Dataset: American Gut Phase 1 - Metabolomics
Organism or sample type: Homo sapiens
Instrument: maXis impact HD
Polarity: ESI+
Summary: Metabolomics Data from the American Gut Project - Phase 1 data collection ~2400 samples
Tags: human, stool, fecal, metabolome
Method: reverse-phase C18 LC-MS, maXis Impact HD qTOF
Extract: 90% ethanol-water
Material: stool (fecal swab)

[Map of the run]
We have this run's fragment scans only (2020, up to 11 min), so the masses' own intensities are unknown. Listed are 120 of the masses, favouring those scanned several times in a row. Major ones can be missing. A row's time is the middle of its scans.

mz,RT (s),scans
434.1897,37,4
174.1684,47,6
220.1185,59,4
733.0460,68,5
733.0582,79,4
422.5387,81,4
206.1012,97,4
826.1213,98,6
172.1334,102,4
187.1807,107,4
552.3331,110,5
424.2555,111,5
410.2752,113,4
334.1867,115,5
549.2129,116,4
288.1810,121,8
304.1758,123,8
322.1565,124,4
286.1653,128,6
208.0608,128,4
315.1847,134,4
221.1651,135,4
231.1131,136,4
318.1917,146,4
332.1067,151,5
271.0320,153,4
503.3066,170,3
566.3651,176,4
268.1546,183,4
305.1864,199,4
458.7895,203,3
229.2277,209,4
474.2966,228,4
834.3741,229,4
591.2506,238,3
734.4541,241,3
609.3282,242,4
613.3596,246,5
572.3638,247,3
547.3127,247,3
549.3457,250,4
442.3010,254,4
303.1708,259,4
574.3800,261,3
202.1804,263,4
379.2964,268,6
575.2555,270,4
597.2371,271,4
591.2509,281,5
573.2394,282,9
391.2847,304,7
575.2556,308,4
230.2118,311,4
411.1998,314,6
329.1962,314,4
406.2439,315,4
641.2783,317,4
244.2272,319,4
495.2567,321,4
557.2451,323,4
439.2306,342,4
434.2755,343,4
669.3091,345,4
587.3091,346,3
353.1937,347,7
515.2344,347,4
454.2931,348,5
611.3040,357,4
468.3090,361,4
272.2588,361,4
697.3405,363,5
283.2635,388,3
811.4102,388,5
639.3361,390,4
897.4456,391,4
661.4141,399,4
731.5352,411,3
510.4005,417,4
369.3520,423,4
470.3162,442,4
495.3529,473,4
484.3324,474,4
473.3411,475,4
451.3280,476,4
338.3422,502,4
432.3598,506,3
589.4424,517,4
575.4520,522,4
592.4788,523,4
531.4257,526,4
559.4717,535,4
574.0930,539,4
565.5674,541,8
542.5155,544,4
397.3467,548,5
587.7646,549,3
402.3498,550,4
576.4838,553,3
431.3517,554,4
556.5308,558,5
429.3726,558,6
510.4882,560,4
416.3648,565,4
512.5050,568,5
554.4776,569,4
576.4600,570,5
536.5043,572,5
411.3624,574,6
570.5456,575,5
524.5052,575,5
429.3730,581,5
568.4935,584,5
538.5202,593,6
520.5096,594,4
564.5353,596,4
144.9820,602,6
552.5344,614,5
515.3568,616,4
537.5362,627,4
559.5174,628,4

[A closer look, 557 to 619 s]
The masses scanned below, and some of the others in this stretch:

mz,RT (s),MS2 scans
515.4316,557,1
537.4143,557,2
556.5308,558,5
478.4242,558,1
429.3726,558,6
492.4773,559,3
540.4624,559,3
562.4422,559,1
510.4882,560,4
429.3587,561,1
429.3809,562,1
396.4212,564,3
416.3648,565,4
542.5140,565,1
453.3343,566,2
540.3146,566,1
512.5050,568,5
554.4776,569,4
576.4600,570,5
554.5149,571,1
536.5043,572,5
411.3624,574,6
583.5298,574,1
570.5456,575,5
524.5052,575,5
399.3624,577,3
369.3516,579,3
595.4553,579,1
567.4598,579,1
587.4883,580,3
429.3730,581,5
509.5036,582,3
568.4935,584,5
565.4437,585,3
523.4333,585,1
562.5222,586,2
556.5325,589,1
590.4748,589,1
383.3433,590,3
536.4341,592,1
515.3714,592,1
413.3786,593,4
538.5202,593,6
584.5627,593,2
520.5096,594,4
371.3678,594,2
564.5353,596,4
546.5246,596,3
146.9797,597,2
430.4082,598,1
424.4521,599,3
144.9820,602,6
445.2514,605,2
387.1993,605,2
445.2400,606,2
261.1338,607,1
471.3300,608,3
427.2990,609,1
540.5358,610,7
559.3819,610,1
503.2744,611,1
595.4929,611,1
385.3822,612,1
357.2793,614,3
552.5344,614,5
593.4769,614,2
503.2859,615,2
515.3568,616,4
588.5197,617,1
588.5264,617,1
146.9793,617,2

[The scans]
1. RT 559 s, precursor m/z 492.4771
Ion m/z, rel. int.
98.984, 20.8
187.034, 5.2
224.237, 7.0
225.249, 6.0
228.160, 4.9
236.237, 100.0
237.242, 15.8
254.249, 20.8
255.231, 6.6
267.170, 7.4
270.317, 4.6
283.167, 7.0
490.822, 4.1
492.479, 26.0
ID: Ion formula probably C32H62NO2+.
Annotated peaks: 492.479 = C32H62NO2+ (precursor) | 255.231 = C16H31O2+ | 236.237 = C16H30N+ | 224.237 = C15H30N+

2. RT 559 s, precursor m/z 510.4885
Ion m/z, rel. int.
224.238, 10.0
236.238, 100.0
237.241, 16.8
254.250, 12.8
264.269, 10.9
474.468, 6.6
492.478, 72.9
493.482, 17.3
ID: Likely formula C32H63NO3 ([M+H]+, ion C32H64NO3+). This scan alone may not settle the call.
Annotated peaks: 492.478 = C32H62NO2+ loss of H2O | 474.468 = C32H60NO+ loss of 2 H2O | 264.269 = C18H34N+ | 236.238 = C16H30N+

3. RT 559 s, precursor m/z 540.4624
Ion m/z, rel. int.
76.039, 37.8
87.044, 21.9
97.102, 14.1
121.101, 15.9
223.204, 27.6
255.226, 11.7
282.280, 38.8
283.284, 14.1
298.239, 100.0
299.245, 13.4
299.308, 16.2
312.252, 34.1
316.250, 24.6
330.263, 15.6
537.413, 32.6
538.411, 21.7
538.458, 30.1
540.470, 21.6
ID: Ion formula probably C32H62NO5+.

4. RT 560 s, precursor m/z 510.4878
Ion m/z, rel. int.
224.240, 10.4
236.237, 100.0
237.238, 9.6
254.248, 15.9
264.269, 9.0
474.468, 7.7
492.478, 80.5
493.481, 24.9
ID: A weak lead: Cer 32:1;O2, C32H63NO3, [M+H]+.
Annotated peaks: 264.269 = C18H34N+ | 254.248 = C16H32NO+ | 236.237 = C16H30N+

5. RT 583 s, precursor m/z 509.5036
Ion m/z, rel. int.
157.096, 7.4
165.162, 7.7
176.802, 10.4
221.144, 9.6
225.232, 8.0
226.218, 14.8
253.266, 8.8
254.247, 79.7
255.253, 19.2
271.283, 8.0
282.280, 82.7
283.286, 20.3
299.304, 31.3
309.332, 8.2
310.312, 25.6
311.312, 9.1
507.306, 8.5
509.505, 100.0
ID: Ion formula probably C32H65N2O2+. This scan alone may not settle the call.
Annotated peaks: 509.505 = C32H65N2O2+ (precursor) | 282.280 = C18H36NO+ | 254.247 = C16H32NO+ | 225.232 = C14H29N2+ | 157.096 = C7H13N2O2+
Possible structures for C32H64N2O2 [M+H]+ (probability): N-[2-(tetradecanoylamino)ethyl]hexadecanamide, CCCCCCCCCCCCCCCC(=O)NCCNC(=O)CCCCCCCCCCCCC 11% | N-[4-(tetradecanoylamino)butyl]tetradecanamide, CCCCCCCCCCCCCC(=O)NCCCCNC(=O)CCCCCCCCCCCCC 3% | something else 86%

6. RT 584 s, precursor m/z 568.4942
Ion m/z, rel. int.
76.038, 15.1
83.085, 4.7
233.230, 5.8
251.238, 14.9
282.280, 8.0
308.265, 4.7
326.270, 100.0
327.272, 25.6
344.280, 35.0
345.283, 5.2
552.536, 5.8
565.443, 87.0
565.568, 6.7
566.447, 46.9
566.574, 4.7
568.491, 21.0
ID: Composition C34H66NO5+; not identified further. This scan alone may not settle the call.

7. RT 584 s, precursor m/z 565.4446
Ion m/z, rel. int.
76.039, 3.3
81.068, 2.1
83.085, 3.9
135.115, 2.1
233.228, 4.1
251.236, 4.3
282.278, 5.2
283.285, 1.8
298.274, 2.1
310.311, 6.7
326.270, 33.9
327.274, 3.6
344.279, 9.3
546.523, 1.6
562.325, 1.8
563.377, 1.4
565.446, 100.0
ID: Ion formula probably C32H62NaO6+. This ion alone may not settle the call.

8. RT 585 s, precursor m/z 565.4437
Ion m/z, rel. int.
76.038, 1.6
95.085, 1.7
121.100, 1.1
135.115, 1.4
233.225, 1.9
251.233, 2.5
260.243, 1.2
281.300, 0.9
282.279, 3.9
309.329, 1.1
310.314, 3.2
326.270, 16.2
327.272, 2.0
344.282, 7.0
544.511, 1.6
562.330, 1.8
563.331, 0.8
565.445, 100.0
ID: Ion formula probably C32H62NaO6+. This ion alone may not settle the call.

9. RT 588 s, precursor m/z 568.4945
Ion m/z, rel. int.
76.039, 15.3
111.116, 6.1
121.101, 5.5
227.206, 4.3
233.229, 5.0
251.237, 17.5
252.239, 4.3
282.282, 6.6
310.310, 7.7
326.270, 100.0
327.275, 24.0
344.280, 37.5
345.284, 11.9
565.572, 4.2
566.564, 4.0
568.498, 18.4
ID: Composition C34H66NO5+; not identified further. This scan alone may not settle the call.

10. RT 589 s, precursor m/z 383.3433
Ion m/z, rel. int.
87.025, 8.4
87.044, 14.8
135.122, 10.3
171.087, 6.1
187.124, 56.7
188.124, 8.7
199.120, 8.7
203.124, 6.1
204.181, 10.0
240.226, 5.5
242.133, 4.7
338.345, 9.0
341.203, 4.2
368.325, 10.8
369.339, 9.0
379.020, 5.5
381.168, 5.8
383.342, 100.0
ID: Ion formula probably C26H43N2+. This scan alone may not settle the call.

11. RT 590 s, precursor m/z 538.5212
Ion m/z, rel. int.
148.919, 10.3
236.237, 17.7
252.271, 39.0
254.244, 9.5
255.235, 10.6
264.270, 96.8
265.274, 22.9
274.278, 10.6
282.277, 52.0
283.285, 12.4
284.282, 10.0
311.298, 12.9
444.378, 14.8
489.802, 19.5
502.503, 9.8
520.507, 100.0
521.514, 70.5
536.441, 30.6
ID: Composition C34H68NO3+; not identified further. This scan alone may not settle the call.

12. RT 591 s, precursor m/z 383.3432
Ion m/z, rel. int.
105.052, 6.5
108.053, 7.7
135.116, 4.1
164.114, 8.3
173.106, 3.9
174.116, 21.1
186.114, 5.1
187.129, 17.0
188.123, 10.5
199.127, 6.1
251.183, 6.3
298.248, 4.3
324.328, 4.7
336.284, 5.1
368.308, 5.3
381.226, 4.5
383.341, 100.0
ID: Ion formula probably C26H43N2+. This scan alone may not settle the call.

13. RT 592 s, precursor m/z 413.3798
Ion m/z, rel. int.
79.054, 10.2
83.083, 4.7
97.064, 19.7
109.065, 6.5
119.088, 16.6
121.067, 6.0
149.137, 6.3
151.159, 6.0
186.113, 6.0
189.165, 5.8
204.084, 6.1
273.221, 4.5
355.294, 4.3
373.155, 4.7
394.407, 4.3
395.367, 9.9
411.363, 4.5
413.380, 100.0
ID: Small ions: 109.065 C7H9O+, 97.064 C6H9O+, 79.054 C6H7+.

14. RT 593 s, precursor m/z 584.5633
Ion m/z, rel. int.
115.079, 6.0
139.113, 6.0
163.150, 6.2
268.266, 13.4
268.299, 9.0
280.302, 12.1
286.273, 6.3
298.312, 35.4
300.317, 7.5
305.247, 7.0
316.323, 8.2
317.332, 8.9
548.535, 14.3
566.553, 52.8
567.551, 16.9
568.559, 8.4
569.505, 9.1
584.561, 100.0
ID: Composition C36H74NO4+; not identified further. This scan alone may not settle the call.

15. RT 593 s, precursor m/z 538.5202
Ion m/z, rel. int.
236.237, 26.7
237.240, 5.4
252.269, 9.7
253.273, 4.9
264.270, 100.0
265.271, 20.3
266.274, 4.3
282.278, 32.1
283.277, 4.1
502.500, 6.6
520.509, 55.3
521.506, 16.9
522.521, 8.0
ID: Composition C34H68NO3+; not identified further. This scan alone may not settle the call.

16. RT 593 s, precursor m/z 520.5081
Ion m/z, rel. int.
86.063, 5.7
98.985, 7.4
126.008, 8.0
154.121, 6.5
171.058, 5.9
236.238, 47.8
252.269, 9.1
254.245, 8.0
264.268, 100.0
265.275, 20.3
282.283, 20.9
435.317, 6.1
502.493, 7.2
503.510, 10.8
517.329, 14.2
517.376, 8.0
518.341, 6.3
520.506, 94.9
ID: Composition C34H66NO2+; not identified further. This scan alone may not settle the call.

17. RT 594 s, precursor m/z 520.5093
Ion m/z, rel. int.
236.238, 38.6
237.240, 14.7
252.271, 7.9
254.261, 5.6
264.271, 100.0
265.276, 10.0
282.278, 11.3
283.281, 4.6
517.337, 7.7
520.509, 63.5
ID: Composition C34H66NO2+; not identified further. This scan alone may not settle the call.

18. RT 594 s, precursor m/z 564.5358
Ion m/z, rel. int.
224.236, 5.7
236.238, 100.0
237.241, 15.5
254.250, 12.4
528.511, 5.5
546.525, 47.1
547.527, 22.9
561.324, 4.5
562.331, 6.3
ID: Composition C36H70NO3+; not identified further. This scan alone may not settle the call.

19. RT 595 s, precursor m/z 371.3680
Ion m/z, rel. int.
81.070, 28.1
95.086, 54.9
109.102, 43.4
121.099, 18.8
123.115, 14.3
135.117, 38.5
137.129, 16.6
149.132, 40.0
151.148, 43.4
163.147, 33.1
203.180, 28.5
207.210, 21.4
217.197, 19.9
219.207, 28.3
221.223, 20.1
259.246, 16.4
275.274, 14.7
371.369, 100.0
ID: Composition C27H47+; not identified further. This scan alone may not settle the call.

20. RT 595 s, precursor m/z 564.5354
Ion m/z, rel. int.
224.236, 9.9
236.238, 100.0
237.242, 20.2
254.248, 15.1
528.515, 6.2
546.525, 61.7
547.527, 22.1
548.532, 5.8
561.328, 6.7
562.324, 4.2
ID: Composition C36H70NO3+; not identified further.

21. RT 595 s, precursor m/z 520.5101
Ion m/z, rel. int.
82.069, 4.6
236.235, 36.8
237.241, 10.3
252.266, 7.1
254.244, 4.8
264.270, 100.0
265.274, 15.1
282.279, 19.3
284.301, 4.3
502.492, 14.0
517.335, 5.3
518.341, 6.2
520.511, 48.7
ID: Composition C34H66NO2+; not identified further. This scan alone may not settle the call.

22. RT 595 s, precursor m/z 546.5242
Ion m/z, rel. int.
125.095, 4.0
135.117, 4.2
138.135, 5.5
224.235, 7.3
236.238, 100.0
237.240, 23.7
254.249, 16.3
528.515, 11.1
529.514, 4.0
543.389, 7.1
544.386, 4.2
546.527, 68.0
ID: Likely formula C36H67NO2 ([M+H]+, ion C36H68NO2+). This scan alone may not settle the call.
Annotated peaks: 546.527 = C36H68NO2+ (precursor) | 236.238 = C16H30N+ | 135.117 = C10H15+ | 125.095 = C8H13O+

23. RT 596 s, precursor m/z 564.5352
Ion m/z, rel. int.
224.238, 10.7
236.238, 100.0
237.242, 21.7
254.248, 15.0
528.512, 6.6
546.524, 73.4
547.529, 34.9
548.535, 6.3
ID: A weak lead: Cer 36:2;O2, C36H69NO3, [M+H]+.
Annotated peaks: 546.524 = C36H68NO2+ loss of H2O | 528.512 = C36H66NO+ loss of 2 H2O | 254.248 = C16H32NO+ | 236.238 = C16H30N+

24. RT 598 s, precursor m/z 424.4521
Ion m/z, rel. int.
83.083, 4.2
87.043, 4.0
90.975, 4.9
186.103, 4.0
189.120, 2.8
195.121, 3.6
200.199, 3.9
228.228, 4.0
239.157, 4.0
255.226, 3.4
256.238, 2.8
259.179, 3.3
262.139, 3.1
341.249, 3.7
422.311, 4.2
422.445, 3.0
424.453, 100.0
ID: Ion formula probably C28H58NO+. This scan alone may not settle the call.

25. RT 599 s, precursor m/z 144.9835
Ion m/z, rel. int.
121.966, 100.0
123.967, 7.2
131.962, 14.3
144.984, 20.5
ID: Ion formula probably C5H2N2NaS+. This scan alone may not settle the call. Some main peaks are unassigned, so the spectrum may be mixed.

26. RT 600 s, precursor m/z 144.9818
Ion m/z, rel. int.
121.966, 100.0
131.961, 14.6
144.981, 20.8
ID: Reads as inorganic or metal-containing ion.

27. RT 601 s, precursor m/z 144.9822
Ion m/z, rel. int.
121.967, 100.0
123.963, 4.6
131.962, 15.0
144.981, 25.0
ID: Reads as inorganic or metal-containing ion.

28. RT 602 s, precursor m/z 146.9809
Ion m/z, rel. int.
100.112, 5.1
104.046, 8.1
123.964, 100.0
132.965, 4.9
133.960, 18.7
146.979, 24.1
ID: Reads as inorganic or metal-containing ion.

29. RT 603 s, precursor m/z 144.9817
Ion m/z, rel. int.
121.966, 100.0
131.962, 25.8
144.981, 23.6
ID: Composition C2H7ClO3P+; not identified further. This scan alone may not settle the call. Some main peaks are unassigned, so the spectrum may be mixed.

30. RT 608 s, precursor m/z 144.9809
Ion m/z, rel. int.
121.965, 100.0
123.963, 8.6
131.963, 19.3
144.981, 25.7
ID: Reads as inorganic or metal-containing ion.

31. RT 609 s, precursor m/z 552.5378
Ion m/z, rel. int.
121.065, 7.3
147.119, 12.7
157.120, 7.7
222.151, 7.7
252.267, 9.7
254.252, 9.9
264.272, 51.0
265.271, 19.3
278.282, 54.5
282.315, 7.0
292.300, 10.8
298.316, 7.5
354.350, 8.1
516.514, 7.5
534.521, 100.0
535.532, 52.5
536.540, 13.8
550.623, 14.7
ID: Small ions: 121.065 C8H9O+.

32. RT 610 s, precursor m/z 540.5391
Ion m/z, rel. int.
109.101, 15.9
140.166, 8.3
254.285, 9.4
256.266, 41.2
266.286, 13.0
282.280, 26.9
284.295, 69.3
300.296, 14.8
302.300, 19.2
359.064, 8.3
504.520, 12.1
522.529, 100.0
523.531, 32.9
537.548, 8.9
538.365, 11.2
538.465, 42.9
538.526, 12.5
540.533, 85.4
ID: Precursor loses H2O to 522.529. Small ions: 109.101 C8H13+.

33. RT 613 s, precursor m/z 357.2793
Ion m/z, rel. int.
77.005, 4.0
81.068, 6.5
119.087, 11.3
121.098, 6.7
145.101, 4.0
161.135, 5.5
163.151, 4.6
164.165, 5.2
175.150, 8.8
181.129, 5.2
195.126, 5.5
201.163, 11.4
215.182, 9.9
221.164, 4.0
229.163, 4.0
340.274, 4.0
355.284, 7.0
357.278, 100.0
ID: Ion formula probably C24H37O2+.

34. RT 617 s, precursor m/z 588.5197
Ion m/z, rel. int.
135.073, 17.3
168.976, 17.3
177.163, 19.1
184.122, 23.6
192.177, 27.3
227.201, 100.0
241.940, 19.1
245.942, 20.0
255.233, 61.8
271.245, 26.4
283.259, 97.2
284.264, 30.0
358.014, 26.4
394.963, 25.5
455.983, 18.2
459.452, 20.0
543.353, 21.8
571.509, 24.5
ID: Ion formula probably C34H70NO6+.

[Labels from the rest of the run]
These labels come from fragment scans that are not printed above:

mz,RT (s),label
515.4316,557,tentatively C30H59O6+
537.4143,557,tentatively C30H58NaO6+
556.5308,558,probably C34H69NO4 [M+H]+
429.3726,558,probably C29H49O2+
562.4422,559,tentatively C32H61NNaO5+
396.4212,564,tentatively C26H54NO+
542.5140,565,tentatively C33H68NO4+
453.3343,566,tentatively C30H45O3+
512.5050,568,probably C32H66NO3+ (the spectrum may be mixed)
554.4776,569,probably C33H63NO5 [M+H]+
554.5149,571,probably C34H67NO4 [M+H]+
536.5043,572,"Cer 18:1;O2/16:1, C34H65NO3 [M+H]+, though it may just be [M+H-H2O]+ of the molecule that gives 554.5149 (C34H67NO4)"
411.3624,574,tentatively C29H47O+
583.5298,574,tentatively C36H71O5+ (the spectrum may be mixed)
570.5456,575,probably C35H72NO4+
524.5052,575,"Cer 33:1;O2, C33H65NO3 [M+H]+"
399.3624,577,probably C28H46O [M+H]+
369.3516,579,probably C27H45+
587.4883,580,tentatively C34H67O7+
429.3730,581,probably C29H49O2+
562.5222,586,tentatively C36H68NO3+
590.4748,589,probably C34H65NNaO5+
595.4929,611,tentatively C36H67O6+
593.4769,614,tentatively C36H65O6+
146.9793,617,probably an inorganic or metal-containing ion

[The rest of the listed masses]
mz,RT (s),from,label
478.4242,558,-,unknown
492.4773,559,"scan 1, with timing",probably [M+H-H2O]+ of the molecule that gives 510.4882 (tentatively Cer 32:1;O2)
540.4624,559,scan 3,tentatively C32H62NO5+
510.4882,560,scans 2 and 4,"tentatively Cer 32:1;O2, C32H63NO3 [M+H]+"
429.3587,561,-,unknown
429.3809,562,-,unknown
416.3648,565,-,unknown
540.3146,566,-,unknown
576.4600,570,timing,probably [M+Na]+ of the molecule that gives 554.4776 (C33H63NO5)
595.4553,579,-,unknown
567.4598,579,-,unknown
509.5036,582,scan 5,tentatively C32H65N2O2+
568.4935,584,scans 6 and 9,probably C34H66NO5+
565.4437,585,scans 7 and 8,tentatively C32H62NaO6+
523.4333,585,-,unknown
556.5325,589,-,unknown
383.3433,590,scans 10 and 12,tentatively C26H43N2+
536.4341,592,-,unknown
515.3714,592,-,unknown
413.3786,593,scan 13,unknown
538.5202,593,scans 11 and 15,probably C34H68NO3+
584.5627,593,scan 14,probably C36H74NO4+
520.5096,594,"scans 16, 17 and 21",probably C34H66NO2+
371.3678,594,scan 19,probably C27H47+
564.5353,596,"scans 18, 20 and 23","tentatively Cer 36:2;O2, C36H69NO3 [M+H]+"
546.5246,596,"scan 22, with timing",probably [M+H-H2O]+ of the molecule that gives 564.5353 (tentatively Cer 36:2;O2)
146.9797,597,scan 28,probably an inorganic or metal-containing ion
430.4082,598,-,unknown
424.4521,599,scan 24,tentatively C28H58NO+
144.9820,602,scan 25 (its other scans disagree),tentatively C5H2N2NaS+ (the spectrum may be mixed)
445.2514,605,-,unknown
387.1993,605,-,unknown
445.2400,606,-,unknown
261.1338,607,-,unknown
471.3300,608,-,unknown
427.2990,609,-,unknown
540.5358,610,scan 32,unknown
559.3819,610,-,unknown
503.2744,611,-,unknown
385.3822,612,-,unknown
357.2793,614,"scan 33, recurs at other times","tentatively C24H37O2+ (perhaps background, or a peak's tail)"
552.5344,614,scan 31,unknown
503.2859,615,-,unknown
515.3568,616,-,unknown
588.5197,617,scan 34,tentatively C34H70NO6+
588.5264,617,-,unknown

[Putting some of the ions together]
- At 560 s, 2 masses probably come from one molecule, tentatively Cer 32:1;O2 (C32H63NO3): 510.4882 [M+H]+ and 492.4773 [M+H-H2O]+.
- At 569 s, 2 masses probably come from one molecule, C33H63NO5: 554.4776 [M+H]+ and 576.4600 [M+Na]+.
- At 596 s, 2 masses probably come from one molecule, tentatively Cer 36:2;O2 (C36H69NO3): 564.5353 [M+H]+ and 546.5246 [M+H-H2O]+.